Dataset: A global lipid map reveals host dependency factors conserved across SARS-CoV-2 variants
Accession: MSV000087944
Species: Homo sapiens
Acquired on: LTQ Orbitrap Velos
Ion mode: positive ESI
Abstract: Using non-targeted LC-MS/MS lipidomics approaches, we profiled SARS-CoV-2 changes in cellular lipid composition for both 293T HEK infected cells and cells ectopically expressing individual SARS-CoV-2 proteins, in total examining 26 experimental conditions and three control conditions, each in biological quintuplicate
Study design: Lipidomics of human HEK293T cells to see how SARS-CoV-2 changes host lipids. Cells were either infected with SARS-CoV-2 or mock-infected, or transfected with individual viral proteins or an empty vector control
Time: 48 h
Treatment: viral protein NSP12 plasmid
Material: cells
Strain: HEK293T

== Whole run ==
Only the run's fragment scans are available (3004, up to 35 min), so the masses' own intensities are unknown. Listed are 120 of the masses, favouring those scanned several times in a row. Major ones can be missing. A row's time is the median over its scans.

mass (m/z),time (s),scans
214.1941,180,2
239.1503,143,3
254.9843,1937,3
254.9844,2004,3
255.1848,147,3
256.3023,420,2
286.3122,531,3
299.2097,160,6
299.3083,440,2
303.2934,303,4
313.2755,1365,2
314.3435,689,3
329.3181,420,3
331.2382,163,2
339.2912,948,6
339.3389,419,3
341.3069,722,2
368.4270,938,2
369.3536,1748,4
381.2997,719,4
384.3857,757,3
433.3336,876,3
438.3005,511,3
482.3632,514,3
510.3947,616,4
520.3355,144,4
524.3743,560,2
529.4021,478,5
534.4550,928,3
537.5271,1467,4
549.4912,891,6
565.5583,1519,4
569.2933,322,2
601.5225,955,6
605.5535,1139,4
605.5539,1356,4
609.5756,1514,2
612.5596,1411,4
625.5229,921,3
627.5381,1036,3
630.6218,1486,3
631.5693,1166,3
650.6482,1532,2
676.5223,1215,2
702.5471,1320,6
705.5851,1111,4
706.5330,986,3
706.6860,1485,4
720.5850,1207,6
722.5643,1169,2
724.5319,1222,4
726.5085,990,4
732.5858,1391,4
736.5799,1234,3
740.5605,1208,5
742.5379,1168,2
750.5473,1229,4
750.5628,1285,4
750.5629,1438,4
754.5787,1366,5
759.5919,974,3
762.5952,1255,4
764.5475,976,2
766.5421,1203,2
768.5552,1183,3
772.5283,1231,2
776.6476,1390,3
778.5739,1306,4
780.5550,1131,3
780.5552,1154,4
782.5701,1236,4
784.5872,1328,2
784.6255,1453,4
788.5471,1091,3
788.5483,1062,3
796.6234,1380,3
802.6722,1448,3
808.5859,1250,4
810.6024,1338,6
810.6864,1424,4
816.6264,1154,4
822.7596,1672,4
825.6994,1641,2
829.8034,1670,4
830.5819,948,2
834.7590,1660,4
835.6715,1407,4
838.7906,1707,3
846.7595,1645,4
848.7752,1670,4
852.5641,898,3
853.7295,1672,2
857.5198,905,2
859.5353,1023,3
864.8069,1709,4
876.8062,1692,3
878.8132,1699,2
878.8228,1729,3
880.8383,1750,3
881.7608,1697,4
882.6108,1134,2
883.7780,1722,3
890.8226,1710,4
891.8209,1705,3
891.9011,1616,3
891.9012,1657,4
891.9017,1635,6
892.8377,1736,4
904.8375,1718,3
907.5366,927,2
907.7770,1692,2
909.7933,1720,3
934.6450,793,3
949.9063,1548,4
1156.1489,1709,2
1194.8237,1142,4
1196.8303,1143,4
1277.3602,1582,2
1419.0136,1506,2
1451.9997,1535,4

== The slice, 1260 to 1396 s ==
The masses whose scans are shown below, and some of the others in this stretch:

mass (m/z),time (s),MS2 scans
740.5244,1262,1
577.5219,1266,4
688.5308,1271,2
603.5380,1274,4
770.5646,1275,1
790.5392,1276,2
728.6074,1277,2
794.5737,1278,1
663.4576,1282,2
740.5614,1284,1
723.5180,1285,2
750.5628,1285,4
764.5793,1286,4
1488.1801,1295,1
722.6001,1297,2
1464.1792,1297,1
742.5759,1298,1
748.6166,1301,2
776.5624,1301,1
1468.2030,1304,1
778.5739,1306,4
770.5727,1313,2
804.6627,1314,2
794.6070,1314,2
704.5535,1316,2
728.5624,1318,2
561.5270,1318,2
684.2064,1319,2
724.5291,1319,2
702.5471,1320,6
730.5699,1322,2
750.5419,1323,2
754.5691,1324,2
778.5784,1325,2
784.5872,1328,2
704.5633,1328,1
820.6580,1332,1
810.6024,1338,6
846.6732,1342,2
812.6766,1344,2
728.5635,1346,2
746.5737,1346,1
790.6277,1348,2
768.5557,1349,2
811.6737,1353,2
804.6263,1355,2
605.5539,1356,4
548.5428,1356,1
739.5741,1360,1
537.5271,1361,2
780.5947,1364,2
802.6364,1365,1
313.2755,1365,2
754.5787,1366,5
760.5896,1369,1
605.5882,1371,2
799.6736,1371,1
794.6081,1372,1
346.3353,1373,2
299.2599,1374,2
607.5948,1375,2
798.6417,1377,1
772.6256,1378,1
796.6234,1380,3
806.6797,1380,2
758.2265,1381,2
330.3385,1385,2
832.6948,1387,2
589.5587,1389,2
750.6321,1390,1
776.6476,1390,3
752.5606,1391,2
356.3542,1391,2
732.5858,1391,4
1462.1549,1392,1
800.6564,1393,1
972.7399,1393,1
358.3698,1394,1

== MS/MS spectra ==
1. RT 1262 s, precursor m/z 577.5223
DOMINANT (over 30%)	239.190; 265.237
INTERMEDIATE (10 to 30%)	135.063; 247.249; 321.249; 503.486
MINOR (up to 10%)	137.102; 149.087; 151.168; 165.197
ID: Best ion formula, uncertain: C37H69O4+. A better scan would help confirm this. Much of the strong signal is not assigned to this ion.

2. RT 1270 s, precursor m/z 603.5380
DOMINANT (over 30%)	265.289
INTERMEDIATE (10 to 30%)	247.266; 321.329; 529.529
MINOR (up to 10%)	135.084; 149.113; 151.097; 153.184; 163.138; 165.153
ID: Best ion formula, uncertain: C39H71O4+.

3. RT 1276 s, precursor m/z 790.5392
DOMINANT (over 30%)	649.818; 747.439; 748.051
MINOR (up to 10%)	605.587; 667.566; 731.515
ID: Best ion formula, uncertain: C43H78NNaO8P+. A better scan would help confirm this. Much of the strong signal is not assigned to this ion.

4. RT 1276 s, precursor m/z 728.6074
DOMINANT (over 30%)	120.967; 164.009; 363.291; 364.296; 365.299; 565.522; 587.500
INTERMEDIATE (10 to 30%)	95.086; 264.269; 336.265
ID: Best ion formula, uncertain: C42H82NO8+. A better scan would help confirm this.

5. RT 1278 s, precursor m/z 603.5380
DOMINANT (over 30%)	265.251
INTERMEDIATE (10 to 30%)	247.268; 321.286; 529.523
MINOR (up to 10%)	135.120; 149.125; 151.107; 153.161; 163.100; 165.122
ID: Ion formula C39H71O4+; adduct and structure open.

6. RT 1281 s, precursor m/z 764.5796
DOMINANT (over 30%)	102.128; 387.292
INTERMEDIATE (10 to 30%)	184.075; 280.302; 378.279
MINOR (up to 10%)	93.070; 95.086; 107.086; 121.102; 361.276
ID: Fragments with one fitting formula: 121.102 C9H13+, 102.128 C6H16N+, 95.086 C7H11+, 93.070 C7H9+.

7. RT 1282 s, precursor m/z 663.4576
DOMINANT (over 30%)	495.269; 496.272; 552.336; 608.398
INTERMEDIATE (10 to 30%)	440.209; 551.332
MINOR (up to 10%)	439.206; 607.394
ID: [M+H]+ of C42H63O4P, probably Tris(2,4-di-tert-butylphenyl)phosphate, CC(C)(C)c1ccc(OP(=O)(Oc2ccc(C(C)(C)C)cc2C(C)(C)C)Oc2ccc(C(C)(C)C)cc2C(C)(C)C)c(C(C)(C)C)c1.

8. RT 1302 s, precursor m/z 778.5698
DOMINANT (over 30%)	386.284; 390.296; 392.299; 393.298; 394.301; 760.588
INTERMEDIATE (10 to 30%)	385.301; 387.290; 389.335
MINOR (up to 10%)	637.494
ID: Best ion formula, uncertain: C45H79NO7P+. The selected precursor is its M+2 isotope peak.

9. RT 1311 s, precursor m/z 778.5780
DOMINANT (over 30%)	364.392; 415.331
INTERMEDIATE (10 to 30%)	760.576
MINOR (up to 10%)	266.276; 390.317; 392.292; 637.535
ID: Best ion formula, uncertain: C45H81NO7P+.

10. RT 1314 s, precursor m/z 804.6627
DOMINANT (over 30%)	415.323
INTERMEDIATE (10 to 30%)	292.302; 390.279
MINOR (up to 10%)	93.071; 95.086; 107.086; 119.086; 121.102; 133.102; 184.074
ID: Fragments with one fitting formula: 133.102 C10H13+, 121.102 C9H13+, 119.086 C9H11+, 95.086 C7H11+, 93.071 C7H9+.

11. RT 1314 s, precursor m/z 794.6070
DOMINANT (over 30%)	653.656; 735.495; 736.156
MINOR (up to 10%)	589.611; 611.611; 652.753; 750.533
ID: Ion formula C44H86NNaO7P+; adduct and structure open. A better scan would help confirm this. Much of the strong signal is not assigned to this ion.

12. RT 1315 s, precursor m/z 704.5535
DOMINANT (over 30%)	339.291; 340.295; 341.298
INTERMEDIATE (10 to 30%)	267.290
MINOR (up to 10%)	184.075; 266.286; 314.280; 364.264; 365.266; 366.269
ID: Best ion formula, uncertain: C39H77NO7P+. The selected precursor is its M+2 isotope peak.

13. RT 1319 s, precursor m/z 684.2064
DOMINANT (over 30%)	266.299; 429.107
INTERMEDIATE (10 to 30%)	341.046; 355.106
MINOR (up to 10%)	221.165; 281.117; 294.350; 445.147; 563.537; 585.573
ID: Likely siloxane background ion. A better scan would help confirm this.

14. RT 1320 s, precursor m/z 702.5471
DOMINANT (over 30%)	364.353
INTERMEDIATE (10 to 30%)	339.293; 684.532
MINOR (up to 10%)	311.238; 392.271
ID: Ion formula C39H77NO7P+; adduct and structure open. A better scan would help confirm this. Much of the strong signal is not assigned to this ion.

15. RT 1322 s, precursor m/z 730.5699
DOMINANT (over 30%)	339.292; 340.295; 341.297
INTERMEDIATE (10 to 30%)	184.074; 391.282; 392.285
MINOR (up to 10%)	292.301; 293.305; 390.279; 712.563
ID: Best ion formula, uncertain: C41H79NO7P+. The selected precursor is its M+2 isotope peak.

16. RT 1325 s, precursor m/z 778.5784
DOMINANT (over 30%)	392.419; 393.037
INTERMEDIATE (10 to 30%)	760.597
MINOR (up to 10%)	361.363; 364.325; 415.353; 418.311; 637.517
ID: Best ion formula, uncertain: C45H81NO7P+. Much of the strong signal is not assigned to this ion.

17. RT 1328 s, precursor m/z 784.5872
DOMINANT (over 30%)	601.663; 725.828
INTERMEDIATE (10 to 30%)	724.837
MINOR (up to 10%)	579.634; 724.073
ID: Best ion formula, uncertain: C42H84NNaO8P+. A better scan would help confirm this. Much of the strong signal is not assigned to this ion.

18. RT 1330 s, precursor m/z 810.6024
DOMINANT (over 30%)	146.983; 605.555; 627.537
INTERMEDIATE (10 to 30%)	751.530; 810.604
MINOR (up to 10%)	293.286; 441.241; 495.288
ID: Ion formula C44H86NNaO8P+; adduct and structure open. A better scan would help confirm this.
Peaks:
- 810.604 = C44H86NNaO8P+ precursor
- 751.530 = C41H77NaO8P+ loss of C3H9N
- 605.555 = C39H73O4+
- 146.983 = C2H5NaO4P+

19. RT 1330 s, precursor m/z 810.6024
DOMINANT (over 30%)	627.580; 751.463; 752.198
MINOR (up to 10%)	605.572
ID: Ion formula C44H86NNaO8P+; adduct and structure open. A better scan would help confirm this. Much of the strong signal is not assigned to this ion.

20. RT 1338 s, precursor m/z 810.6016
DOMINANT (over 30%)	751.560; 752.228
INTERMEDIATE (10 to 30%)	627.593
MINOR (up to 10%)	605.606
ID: Best ion formula, uncertain: C44H86NNaO8P+. A better scan would help confirm this.

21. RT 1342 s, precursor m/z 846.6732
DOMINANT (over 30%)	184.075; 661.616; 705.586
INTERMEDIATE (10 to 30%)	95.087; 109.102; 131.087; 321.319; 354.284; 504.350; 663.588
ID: Fragments with one fitting formula: 95.087 C7H11+.

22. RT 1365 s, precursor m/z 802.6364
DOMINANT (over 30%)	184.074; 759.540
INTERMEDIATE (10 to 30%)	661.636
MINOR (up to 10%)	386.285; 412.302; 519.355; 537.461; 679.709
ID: Fragments are those of a phosphatidylcholine. Mass fits PC 37:1, C45H88NO8P, as [M+H]+.
Peaks:
- 386.285 = C21H41NO3P+
- 184.074 = C5H15NO4P+

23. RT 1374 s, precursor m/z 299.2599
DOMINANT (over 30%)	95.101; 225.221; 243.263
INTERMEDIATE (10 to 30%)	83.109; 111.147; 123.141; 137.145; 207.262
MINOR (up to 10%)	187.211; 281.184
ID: Best ion formula, uncertain: C18H35O3+. A better scan would help confirm this. Much of the strong signal is not assigned to this ion.

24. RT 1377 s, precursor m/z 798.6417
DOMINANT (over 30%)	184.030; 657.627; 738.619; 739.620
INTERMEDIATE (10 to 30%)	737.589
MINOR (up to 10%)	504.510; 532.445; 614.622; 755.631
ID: Probably PC O-38:3, C46H88NO7P, as [M+H]+. A better scan would help confirm this.
Peaks:
- 738.619 = C44H85NO5P+ loss of C2H4O2
- 737.589 = C44H82O6P+ loss of C2H7NO
- 184.030 = C8H9O3P+•

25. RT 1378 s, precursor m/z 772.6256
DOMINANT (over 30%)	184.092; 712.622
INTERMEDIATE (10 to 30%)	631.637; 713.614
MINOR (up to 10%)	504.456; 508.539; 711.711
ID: Best ion formula, uncertain: C44H87NO7P+.

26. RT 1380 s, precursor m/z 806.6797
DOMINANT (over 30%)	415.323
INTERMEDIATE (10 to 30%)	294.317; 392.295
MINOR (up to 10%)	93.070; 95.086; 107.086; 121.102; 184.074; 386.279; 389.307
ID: Fragments with one fitting formula: 121.102 C9H13+, 107.086 C8H11+, 95.086 C7H11+, 93.070 C7H9+.

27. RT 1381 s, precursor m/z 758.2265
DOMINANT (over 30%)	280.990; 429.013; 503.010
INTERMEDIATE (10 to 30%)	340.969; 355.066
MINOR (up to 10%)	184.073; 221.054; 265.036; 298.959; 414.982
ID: Likely siloxane background ion. A better scan would help confirm this.

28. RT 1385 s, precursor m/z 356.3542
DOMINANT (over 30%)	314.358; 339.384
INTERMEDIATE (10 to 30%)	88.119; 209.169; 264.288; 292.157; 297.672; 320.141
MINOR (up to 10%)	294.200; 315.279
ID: Best ion formula, uncertain: C22H46NO2+.

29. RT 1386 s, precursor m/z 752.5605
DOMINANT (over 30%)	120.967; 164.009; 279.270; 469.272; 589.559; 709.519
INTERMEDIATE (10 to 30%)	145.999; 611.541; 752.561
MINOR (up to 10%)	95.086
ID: Best ion formula, uncertain: C41H80NNaO7P+. Class: Glycerophospholipids. A better scan would help confirm this.
Peaks:
- 752.561 = C41H80NNaO7P+ precursor
- 709.519 = C39H75NaO7P+ loss of C2H5N
- 611.541 = C39H72NaO3+ loss of C2H8NO4P
- 589.559 = C39H73O3+ loss of C2H7NNaO4P
- 469.272 = C23H43NaO6P+
- 279.270 = C19H35O+
- 164.009 = C2H8NNaO4P+
- 145.999 = C2H6NNaO3P+
- 95.086 = C7H11+

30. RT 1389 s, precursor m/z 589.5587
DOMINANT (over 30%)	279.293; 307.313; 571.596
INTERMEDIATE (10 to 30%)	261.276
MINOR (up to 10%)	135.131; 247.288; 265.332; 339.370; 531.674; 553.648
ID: Best ion formula, uncertain: C39H73O3+. A better scan would help confirm this. Much of the strong signal is not assigned to this ion.

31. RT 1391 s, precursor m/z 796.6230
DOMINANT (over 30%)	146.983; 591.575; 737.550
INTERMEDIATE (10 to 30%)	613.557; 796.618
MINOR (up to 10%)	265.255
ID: Best ion formula, uncertain: C44H88NNaO7P+. Class: Glycerophospholipids.
Peaks:
- 796.618 = C44H88NNaO7P+ precursor
- 737.550 = C41H79NaO7P+ loss of C3H9N
- 613.557 = C39H74NaO3+ loss of C5H14NO4P
- 591.575 = C39H75O3+
- 146.983 = C2H5NaO4P+

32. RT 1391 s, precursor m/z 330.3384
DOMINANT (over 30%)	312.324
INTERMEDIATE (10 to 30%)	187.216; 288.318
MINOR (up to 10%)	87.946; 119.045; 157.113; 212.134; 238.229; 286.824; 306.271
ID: Best ion formula, uncertain: C20H44NO2+.

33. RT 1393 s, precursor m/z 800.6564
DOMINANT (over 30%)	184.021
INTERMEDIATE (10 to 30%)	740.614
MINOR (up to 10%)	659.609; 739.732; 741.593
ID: Best ion formula, uncertain: C46H91NO7P+. A better scan would help confirm this. Much of the strong signal is not assigned to this ion.

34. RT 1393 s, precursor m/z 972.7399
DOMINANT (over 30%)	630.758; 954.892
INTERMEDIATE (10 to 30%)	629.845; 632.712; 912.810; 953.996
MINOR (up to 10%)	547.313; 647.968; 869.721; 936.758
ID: Best ion formula, uncertain: C54H102NO13+. A better scan would help confirm this.

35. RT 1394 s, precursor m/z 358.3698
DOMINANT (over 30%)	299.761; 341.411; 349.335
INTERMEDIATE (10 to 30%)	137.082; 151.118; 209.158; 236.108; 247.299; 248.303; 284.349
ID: Best ion formula, uncertain: C22H48NO2+. Much of the strong signal is not assigned to this ion.

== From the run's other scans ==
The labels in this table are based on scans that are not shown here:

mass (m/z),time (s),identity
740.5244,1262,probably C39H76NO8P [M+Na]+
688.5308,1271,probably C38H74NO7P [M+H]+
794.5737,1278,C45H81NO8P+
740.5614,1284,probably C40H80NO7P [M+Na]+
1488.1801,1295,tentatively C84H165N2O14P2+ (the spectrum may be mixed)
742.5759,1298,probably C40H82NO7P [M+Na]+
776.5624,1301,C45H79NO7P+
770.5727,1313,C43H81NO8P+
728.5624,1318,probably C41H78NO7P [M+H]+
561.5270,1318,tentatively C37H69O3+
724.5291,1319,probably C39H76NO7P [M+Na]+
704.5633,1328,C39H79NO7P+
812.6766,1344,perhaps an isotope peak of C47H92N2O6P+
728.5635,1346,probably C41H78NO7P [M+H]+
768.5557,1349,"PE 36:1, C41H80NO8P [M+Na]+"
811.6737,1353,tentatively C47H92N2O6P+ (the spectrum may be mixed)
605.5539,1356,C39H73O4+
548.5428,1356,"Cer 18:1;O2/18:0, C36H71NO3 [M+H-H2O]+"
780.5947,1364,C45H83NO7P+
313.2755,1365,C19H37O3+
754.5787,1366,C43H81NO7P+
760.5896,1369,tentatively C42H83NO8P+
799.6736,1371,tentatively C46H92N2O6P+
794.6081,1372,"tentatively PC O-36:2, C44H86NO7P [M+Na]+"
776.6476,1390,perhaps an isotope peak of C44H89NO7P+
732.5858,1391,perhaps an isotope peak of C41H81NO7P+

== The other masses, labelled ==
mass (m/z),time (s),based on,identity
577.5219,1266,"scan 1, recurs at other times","tentatively C37H69O4+ (the spectrum may be mixed) (perhaps background, or a peak's tail)"
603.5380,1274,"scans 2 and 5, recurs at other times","tentatively C39H71O4+ (perhaps background, or a peak's tail)"
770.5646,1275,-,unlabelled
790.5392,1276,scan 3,tentatively C43H78NNaO8P+ (the spectrum may be mixed)
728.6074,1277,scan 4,tentatively C42H82NO8+
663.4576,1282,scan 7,"likely Tris(2,4-di-tert-butylphenyl)phosphate, C42H63O4P [M+H]+, usually a lab contaminant"
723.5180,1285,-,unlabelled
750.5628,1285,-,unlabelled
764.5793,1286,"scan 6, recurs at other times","unlabelled (perhaps background, or a peak's tail)"
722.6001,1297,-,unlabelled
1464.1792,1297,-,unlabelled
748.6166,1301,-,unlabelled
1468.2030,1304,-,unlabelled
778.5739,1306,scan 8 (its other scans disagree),perhaps an isotope peak of C45H79NO7P+
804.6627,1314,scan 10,unlabelled
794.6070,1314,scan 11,probably C44H86NNaO7P+ (the spectrum may be mixed)
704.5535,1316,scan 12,perhaps an isotope peak of C39H77NO7P+
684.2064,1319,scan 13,probably a siloxane background ion
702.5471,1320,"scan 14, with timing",probably [M+H]+ of the molecule that gives 724.5291 (C39H76NO7P)
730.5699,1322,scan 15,perhaps an isotope peak of C41H79NO7P+
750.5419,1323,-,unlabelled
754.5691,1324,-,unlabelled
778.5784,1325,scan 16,tentatively C45H81NO7P+ (the spectrum may be mixed)
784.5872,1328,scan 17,tentatively C42H84NNaO8P+ (the spectrum may be mixed)
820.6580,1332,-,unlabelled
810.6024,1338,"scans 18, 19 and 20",probably C44H86NNaO8P+
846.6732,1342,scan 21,unlabelled
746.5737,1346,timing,probably [M+H]+ of the molecule that gives 768.5557 (PE 36:1)
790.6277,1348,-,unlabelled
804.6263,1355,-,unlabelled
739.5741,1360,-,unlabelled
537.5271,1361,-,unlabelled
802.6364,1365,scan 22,"PC 37:1, C45H88NO8P [M+H]+"
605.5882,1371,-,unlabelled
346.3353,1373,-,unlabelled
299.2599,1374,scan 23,tentatively C18H35O3+ (the spectrum may be mixed)
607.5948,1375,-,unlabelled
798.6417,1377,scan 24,"likely PC O-38:3, C46H88NO7P [M+H]+"
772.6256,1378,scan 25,tentatively C44H87NO7P+
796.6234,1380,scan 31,tentatively C44H88NNaO7P+
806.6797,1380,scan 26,unlabelled
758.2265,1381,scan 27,probably a siloxane background ion
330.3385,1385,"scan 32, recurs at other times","tentatively C20H44NO2+ (perhaps background, or a peak's tail)"
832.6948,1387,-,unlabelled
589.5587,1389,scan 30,tentatively C39H73O3+ (the spectrum may be mixed)
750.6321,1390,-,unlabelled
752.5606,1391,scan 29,tentatively C41H80NNaO7P+
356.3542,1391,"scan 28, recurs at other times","tentatively C22H46NO2+ (perhaps background, or a peak's tail)"
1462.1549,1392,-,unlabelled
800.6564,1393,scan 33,tentatively C46H91NO7P+ (the spectrum may be mixed)
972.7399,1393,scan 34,tentatively C54H102NO13+
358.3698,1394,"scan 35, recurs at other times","tentatively C22H48NO2+ (the spectrum may be mixed) (perhaps background, or a peak's tail)"

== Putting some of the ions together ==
- At 1319 s, 2 masses probably come from one molecule, C39H76NO7P: 724.5291 [M+Na]+ and 702.5471 [M+H]+.
- At 1349 s, 2 masses probably come from one molecule, PE 36:1 (C41H80NO8P): 768.5557 [M+Na]+ and 746.5737 [M+H]+.